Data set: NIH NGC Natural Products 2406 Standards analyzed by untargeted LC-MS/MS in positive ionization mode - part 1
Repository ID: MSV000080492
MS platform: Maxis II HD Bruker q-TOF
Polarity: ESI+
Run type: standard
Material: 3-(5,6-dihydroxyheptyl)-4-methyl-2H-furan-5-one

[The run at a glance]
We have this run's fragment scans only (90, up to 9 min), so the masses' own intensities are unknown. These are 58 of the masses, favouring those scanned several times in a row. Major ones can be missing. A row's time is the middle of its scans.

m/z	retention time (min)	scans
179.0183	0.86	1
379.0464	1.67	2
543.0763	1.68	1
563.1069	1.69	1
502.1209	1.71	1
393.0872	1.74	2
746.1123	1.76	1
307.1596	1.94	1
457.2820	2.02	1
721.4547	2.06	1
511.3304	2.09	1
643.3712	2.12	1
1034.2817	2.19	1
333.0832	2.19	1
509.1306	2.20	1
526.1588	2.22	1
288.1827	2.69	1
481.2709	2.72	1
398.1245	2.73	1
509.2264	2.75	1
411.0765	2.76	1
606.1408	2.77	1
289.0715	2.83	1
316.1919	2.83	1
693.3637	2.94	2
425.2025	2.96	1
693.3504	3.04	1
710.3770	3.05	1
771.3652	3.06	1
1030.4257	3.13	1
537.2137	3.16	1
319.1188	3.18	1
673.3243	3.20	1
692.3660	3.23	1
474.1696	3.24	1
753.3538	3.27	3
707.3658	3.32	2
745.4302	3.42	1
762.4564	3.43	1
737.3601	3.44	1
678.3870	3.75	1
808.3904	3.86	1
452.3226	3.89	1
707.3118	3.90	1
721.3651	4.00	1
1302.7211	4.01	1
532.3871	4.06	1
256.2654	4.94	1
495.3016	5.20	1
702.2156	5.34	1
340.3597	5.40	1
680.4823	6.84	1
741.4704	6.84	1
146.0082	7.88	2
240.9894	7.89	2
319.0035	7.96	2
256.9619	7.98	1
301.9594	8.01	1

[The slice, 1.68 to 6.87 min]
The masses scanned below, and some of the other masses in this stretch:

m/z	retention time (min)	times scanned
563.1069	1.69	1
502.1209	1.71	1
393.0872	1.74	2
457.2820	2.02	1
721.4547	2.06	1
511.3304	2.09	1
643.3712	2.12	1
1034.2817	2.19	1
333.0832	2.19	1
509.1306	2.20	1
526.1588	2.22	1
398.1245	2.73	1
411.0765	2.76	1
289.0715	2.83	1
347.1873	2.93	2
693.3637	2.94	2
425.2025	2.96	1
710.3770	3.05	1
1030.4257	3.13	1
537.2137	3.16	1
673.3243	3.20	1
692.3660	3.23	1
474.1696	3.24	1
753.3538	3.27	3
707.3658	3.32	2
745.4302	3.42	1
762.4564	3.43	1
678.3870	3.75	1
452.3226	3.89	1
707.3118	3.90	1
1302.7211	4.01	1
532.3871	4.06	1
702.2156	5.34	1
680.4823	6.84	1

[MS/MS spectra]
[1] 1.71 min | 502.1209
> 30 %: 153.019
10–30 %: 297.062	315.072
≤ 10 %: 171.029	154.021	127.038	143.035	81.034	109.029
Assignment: [M+NH4]+ of C20H20O14: O=C(OCC1OC(OC(=O)c2cc(O)c(O)c(O)c2)C(O)C(O)C1O)c1cc(O)c(O)c(O)c1, or an isomer much like it. (p = 0.93). Likely class: Tannins.
Possible structures for C20H20O14 [M+NH4]+ (probability): O=C(OCC1OC(OC(=O)c2cc(O)c(O)c(O)c2)C(O)C(O)C1O)c1cc(O)c(O)c(O)c1: 35%; O=C(OCC1OC(O)C(O)C(OC(=O)c2cc(O)c(O)c(O)c2)C1O)c1cc(O)c(O)c(O)c1: 3%; other: 62%
Peak formulas, by exact mass: 153.019 C7H5O4+; 171.029 C7H7O5+; 297.062 C13H13O8+; 315.072 C13H15O9+ (loss of C7H9NO5)

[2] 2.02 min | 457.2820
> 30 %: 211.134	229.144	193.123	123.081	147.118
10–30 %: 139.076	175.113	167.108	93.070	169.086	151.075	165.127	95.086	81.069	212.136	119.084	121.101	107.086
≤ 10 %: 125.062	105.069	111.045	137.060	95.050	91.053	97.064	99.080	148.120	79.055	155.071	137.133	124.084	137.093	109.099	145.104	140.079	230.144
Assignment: Ion formula C24H41O8+; adduct and structure open. (p = 0.98). Likely class: Fatty Acyls.
Peak formulas, by exact mass: 79.055 C6H7+; 81.069 C6H9+; 91.053 C7H7+; 93.070 C7H9+; 95.050 C6H7O+; 95.086 C7H11+; 97.064 C6H9O+; 99.080 C6H11O+; 105.069 C8H9+; 107.086 C8H11+; 111.045 C6H7O2+; 119.084 C9H11+; 121.101 C9H13+; 123.081 C8H11O+; 137.060 C8H9O2+; 137.133 C10H17+; 139.076 C8H11O2+; 147.118 C11H15+; 151.075 C9H11O2+; 155.071 C8H11O3+; 165.127 C11H17O+; 167.108 C10H15O2+; 169.086 C9H13O3+; 175.113 C12H15O+; 193.123 C12H17O2+; 211.134 C12H19O3+; 229.144 C12H21O4+

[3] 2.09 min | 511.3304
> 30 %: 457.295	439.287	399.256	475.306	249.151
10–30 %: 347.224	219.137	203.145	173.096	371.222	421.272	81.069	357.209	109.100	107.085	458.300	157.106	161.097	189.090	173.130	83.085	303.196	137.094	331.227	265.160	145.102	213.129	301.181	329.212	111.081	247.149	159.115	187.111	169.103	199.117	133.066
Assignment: [M+H]+ of C28H46O8: CC(CC(O)C(C)(O)C1CCC2(O)C3=C(CCC12C)C1(C)CC(O)C(O)CC1C(=O)C3)C(C)(O)CO. (p = 1.00). Likely class: Steroids and steroid derivatives.
Possible structures for C28H46O8 [M+H]+ (probability): CC(CC(O)C(C)(O)C1CCC2(O)C3=C(CCC12C)C1(C)CC(O)C(O)CC1C(=O)C3)C(C)(O)CO: 100%; other: 0%
Peak formulas, by exact mass: 81.069 C6H9+; 83.085 C6H11+; 107.085 C8H11+; 109.100 C8H13+; 111.081 C7H11O+; 133.066 C9H9O+; 137.094 C9H13O+; 145.102 C11H13+; 161.097 C11H13O+; 173.096 C12H13O+; 187.111 C13H15O+; 189.090 C12H13O2+; 203.145 C14H19O+; 213.129 C15H17O+; 219.137 C14H19O2+; 247.149 C19H19+; 249.151 C15H21O3+; 265.160 C19H21O+; 303.196 C19H27O3+; 331.227 C21H31O3+ (loss of C7H16O5); 347.224 C21H31O4+ (loss of C7H16O4); 399.256 C25H35O4+; 421.272 C28H37O3+; 439.287 C28H39O4+; 457.295 C28H41O5+ (loss of 3 H2O); 475.306 C28H43O6+ (loss of 2 H2O)

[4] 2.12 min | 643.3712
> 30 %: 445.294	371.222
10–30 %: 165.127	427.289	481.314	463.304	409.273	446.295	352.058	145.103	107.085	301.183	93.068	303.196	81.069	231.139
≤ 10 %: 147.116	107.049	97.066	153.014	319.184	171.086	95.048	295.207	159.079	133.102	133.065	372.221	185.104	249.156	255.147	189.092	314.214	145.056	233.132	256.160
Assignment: Ion C33H55O12+, likely [M+H]+ of C33H54O12; structure open. (p = 0.78). Likely class: Steroids and steroid derivatives.
Possible structures for C33H54O12 [M+H]+ (probability): CC(C)(CCC(O)C(C)(O)C1CCC2(O)C3=CC(=O)C4CC(O)C(O)CC4(C)C3CCC12C)OC1OC(CO)C(O)C(O)C1O: 12%; CC(C)(O)CCC(OC1OC(CO)C(O)C(O)C1O)C(C)(O)C1CCC2(O)C3=CC(=O)C4CC(O)C(O)CC4(C)C3CCC12C: 5%; CC(C)(O)CCC(O)C(C)(OC1OC(CO)C(O)C(O)C1O)C1CCC2(O)C3=CC(=O)C4CC(O)C(O)CC4(C)C3CCC12C: 4%; other: 79%
Peak formulas, by exact mass: 81.069 C6H9+; 95.048 C6H7O+; 97.066 C6H9O+; 107.049 C7H7O+; 107.085 C8H11+; 133.065 C9H9O+; 133.102 C10H13+; 145.103 C11H13+; 147.116 C11H15+; 159.079 C11H11O+; 165.127 C11H17O+; 189.092 C12H13O2+; 231.139 C15H19O2+; 233.132 C18H17+; 295.207 C21H27O+; 301.183 C19H25O3+; 303.196 C19H27O3+; 427.289 C20H43O9+; 445.294 C27H41O5+ (loss of C6H14O7); 463.304 C27H43O6+ (loss of C6H12O6); 481.314 C27H45O7+ (loss of C6H10O5)

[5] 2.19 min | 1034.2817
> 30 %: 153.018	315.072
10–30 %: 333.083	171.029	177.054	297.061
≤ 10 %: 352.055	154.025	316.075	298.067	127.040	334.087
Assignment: Ion C46H52NO26+, likely [M+NH4]+ of C46H48O26; structure open. (p = 0.72).
Peak formulas, by exact mass: 153.018 C7H5O4+; 171.029 C7H7O5+; 177.054 C10H9O3+; 297.061 C13H13O8+; 315.072 C13H15O9+; 333.083 C13H17O10+; 352.055 C11H14NO12+

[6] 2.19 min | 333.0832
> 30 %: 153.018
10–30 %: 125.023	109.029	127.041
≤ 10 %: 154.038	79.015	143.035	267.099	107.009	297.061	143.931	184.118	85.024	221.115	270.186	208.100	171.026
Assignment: Ion C13H17O10+, likely [M+H]+ of C13H16O10; structure open. (p = 0.91).
Peak formulas, by exact mass: 109.029 C6H5O2+; 125.023 C6H5O3+; 127.041 C6H7O3+; 143.035 C6H7O4+ (loss of C7H10O6); 153.018 C7H5O4+ (loss of C6H12O6); 297.061 C13H13O8+ (loss of 2 H2O)

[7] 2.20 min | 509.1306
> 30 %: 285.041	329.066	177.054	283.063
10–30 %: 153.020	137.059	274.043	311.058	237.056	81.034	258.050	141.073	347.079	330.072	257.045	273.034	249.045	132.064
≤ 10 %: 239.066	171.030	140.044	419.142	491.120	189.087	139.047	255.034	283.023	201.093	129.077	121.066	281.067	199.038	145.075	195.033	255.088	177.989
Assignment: Likely O=C(OCC1OC(OC2CCC(=O)c3c(O)ccc(O)c32)C(O)C(O)C1O)c1cc(O)c(O)c(O)c1 or a close isomer (C23H24O13, [M+H]+). (p = 0.88). Likely class: Benzene and substituted derivatives.
Peak formulas, by exact mass: 81.034 C5H5O+; 121.066 C8H9O+; 137.059 C8H9O2+; 153.020 C7H5O4+; 171.030 C7H7O5+; 177.054 C10H9O3+; 199.038 C12H7O3+; 201.093 C13H13O2+; 237.056 C15H9O3+; 255.034 C7H11O10+; 255.088 C12H15O6+; 257.045 C14H9O5+; 281.067 C13H13O7+; 285.041 C15H9O6+; 329.066 C17H13O7+ (loss of C6H12O6); 347.079 C17H15O8+ (loss of C6H10O5); 491.120 C23H23O12+ (loss of H2O)

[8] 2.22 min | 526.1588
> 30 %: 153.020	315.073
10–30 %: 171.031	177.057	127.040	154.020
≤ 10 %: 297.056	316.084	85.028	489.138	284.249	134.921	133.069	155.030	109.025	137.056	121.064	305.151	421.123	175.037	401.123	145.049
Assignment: Ion C23H28NO13+, likely [M+NH4]+ of C23H24O13; structure open. (p = 0.96).
Peak formulas, by exact mass: 85.028 C4H5O2+; 127.040 C6H7O3+; 153.020 C7H5O4+; 171.031 C7H7O5+; 315.073 C13H15O9+; 316.084 C16H14NO6+

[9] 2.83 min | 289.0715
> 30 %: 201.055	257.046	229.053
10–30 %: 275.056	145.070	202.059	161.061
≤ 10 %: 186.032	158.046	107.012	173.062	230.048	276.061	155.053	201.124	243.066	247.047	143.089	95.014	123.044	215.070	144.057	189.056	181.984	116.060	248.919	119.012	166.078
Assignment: Ion C15H13O6+, likely [M+H]+ of C15H12O6; structure open. (p = 0.91).
Peak formulas, by exact mass: 95.014 C5H3O2+ (loss of C10H10O4); 161.061 C10H9O2+ (loss of C5H4O4); 201.055 C12H9O3+ (loss of C3H4O3); 243.066 C14H11O4+ (loss of CH2O2); 257.046 C14H9O5+ (loss of CH4O); 275.056 C14H11O6+ (loss of CH2)

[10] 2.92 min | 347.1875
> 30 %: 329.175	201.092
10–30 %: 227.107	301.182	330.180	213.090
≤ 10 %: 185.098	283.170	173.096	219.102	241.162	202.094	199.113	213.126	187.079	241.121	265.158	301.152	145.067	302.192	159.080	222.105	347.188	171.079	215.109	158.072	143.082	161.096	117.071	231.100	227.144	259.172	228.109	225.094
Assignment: Ion C20H27O5+, likely [M+H]+ of C20H26O5; structure open. (p = 0.95). Likely class: Prenol lipids.
Peak formulas, by exact mass: 173.096 C12H13O+ (loss of C8H14O4); 185.098 C13H13O+ (loss of C7H14O4); 199.113 C14H15O+ (loss of C6H12O4); 201.092 C13H13O2+ (loss of C7H14O3); 213.090 C14H13O2+ (loss of C6H14O3); 213.126 C15H17O+ (loss of C5H10O4); 219.102 C13H15O3+ (loss of C7H12O2); 227.107 C15H15O2+ (loss of C5H12O3); 241.121 C16H17O2+ (loss of C4H10O3); 241.162 C17H21O+ (loss of C3H6O4); 265.158 C19H21O+; 283.170 C19H23O2+ (loss of CH2O2 + H2O); 301.182 C19H25O3+ (loss of CH2O2); 329.175 C20H25O4+ (loss of H2O); 347.188 C20H27O5+ (precursor)

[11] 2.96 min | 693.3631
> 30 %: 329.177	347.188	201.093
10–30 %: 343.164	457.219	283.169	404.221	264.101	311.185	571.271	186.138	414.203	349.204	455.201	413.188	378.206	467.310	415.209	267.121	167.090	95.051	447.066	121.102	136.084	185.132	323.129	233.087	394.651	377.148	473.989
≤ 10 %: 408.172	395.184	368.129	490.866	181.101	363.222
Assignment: Elutes with scan 10, and together they fit one molecule, C20H26O5, as [M+H]+ there and [2M+H]+ here. That would make the ion C40H53O10+.
Peak formulas, by exact mass: 95.051 C6H7O+; 121.102 C9H13+; 167.090 C6H15O5+; 181.101 C14H13+; 185.132 C14H17+; 201.093 C13H13O2+; 267.121 C14H19O5+; 283.169 C19H23O2+; 311.185 C17H27O5+; 323.129 C20H19O4+; 343.164 C13H27O10+; 347.188 C20H27O5+; 349.204 C20H29O5+; 377.148 C16H25O10+; 395.184 C24H27O5+; 415.209 C24H31O6+; 457.219 C26H33O7+; 467.310 C30H43O4+

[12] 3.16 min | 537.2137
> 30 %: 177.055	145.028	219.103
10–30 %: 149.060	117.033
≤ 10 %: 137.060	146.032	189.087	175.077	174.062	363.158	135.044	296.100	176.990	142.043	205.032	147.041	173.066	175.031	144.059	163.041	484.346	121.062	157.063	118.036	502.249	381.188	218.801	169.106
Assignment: Ion C30H33O9+, likely [M+H]+ of C30H32O9; structure open. (p = 0.96).
Possible structures for C30H32O9 [M+H]+ (probability): 9-O-Feruloyllariciresinol, COc1cc(C=CC(=O)OCC2C(Cc3ccc(O)c(OC)c3)COC2c2ccc(O)c(OC)c2)ccc1O: 44%; COc1cc(C=CC(=O)OCC2C(CO)Cc3cc(OC)c(O)cc3C2c2ccc(O)c(OC)c2)ccc1O: 11%; other: 45%
Peak formulas, by exact mass: 117.033 C8H5O+; 137.060 C8H9O2+; 145.028 C9H5O2+; 149.060 C9H9O2+; 175.077 C11H11O2+; 177.055 C10H9O3+; 219.103 C13H15O3+

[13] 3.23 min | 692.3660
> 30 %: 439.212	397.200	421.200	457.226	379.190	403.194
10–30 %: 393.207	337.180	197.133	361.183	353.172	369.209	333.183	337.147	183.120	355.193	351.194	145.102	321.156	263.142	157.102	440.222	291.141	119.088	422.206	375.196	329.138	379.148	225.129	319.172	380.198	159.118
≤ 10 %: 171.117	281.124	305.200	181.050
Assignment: Ion formula probably C36H54NO12+. (p = 0.53).
Peak formulas, by exact mass: 145.102 C11H13+; 157.102 C12H13+; 159.118 C12H15+; 171.117 C13H15+; 181.050 C9H9O4+; 197.133 C15H17+; 225.129 C16H17O+; 263.142 C19H19O+; 281.124 C11H21O8+; 321.156 C14H25O8+; 329.138 C19H21O5+; 333.183 C23H25O2+; 337.180 C22H25O3+; 351.194 C23H27O3+; 353.172 C22H25O4+; 375.196 C25H27O3+; 379.148 C30H19+; 379.190 C24H27O4+; 397.200 C24H29O5+; 403.194 C19H31O9+; 439.212 C26H31O6+

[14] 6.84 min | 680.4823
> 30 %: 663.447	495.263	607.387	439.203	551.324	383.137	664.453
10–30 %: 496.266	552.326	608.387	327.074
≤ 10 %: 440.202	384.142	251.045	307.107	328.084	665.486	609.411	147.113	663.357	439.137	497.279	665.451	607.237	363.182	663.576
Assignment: Ion formula C42H67NO4P+; adduct and structure open. (p = 0.94). Likely class: Organic phosphoric acids and derivatives.
Peak formulas, by exact mass: 251.045 C12H12O4P+; 307.107 C16H20O4P+; 383.137 C22H24O4P+; 439.203 C26H32O4P+; 440.202 C25H31NO4P+; 495.263 C30H40O4P+ (loss of C12H27N); 551.324 C34H48O4P+ (loss of C8H19N); 607.387 C38H56O4P+ (loss of C4H11N); 608.387 C37H55NO4P+ (loss of C5H12); 663.447 C42H64O4P+ (loss of NH3)

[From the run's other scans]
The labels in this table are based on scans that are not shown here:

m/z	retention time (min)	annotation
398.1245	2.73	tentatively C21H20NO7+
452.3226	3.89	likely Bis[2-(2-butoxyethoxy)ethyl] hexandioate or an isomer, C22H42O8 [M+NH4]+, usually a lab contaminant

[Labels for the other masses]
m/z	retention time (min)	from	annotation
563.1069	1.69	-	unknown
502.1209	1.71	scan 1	O=C(OCC1OC(OC(=O)c2cc(O)c(O)c(O)c2)C(O)C(O)C1O)c1cc(O)c(O)c(O)c1 or an isomer, C20H20O14 [M+NH4]+
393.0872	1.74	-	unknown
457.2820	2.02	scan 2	C24H41O8+
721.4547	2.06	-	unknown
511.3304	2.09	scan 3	CC(CC(O)C(C)(O)C1CCC2(O)C3=C(CCC12C)C1(C)CC(O)C(O)CC1C(=O)C3)C(C)(O)CO, C28H46O8 [M+H]+
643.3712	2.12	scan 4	probably C33H54O12 [M+H]+
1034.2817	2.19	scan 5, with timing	probably [2M+NH4]+ of the molecule that gives 526.1588 (C23H24O13)
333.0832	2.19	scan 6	probably C13H16O10 [M+H]+
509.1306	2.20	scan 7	likely O=C(OCC1OC(OC2CCC(=O)c3c(O)ccc(O)c32)C(O)C(O)C1O)c1cc(O)c(O)c(O)c1 or an isomer, C23H24O13 [M+H]+
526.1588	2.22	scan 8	probably C23H24O13 [M+NH4]+
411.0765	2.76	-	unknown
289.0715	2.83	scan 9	probably C15H12O6 [M+H]+
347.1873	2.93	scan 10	probably C20H26O5 [M+H]+
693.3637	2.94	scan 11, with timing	probably [2M+H]+ of the molecule that gives 347.1873 (C20H26O5)
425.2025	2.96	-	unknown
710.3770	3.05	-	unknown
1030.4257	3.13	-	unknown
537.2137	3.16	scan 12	probably C30H32O9 [M+H]+
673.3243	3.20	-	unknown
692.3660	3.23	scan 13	tentatively C36H54NO12+
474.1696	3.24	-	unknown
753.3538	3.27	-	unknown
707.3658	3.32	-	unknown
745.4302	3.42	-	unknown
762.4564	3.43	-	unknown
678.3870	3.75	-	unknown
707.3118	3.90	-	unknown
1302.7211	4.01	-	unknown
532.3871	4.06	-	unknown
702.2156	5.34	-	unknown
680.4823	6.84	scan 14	C42H67NO4P+

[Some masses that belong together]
- At 2.22 min, 2 masses probably come from one molecule, C23H24O13: 526.1588 [M+NH4]+ and 1034.2817 [2M+NH4]+.
- At 2.93 min, 2 masses probably come from one molecule, C20H26O5: 347.1873 [M+H]+ and 693.3637 [2M+H]+.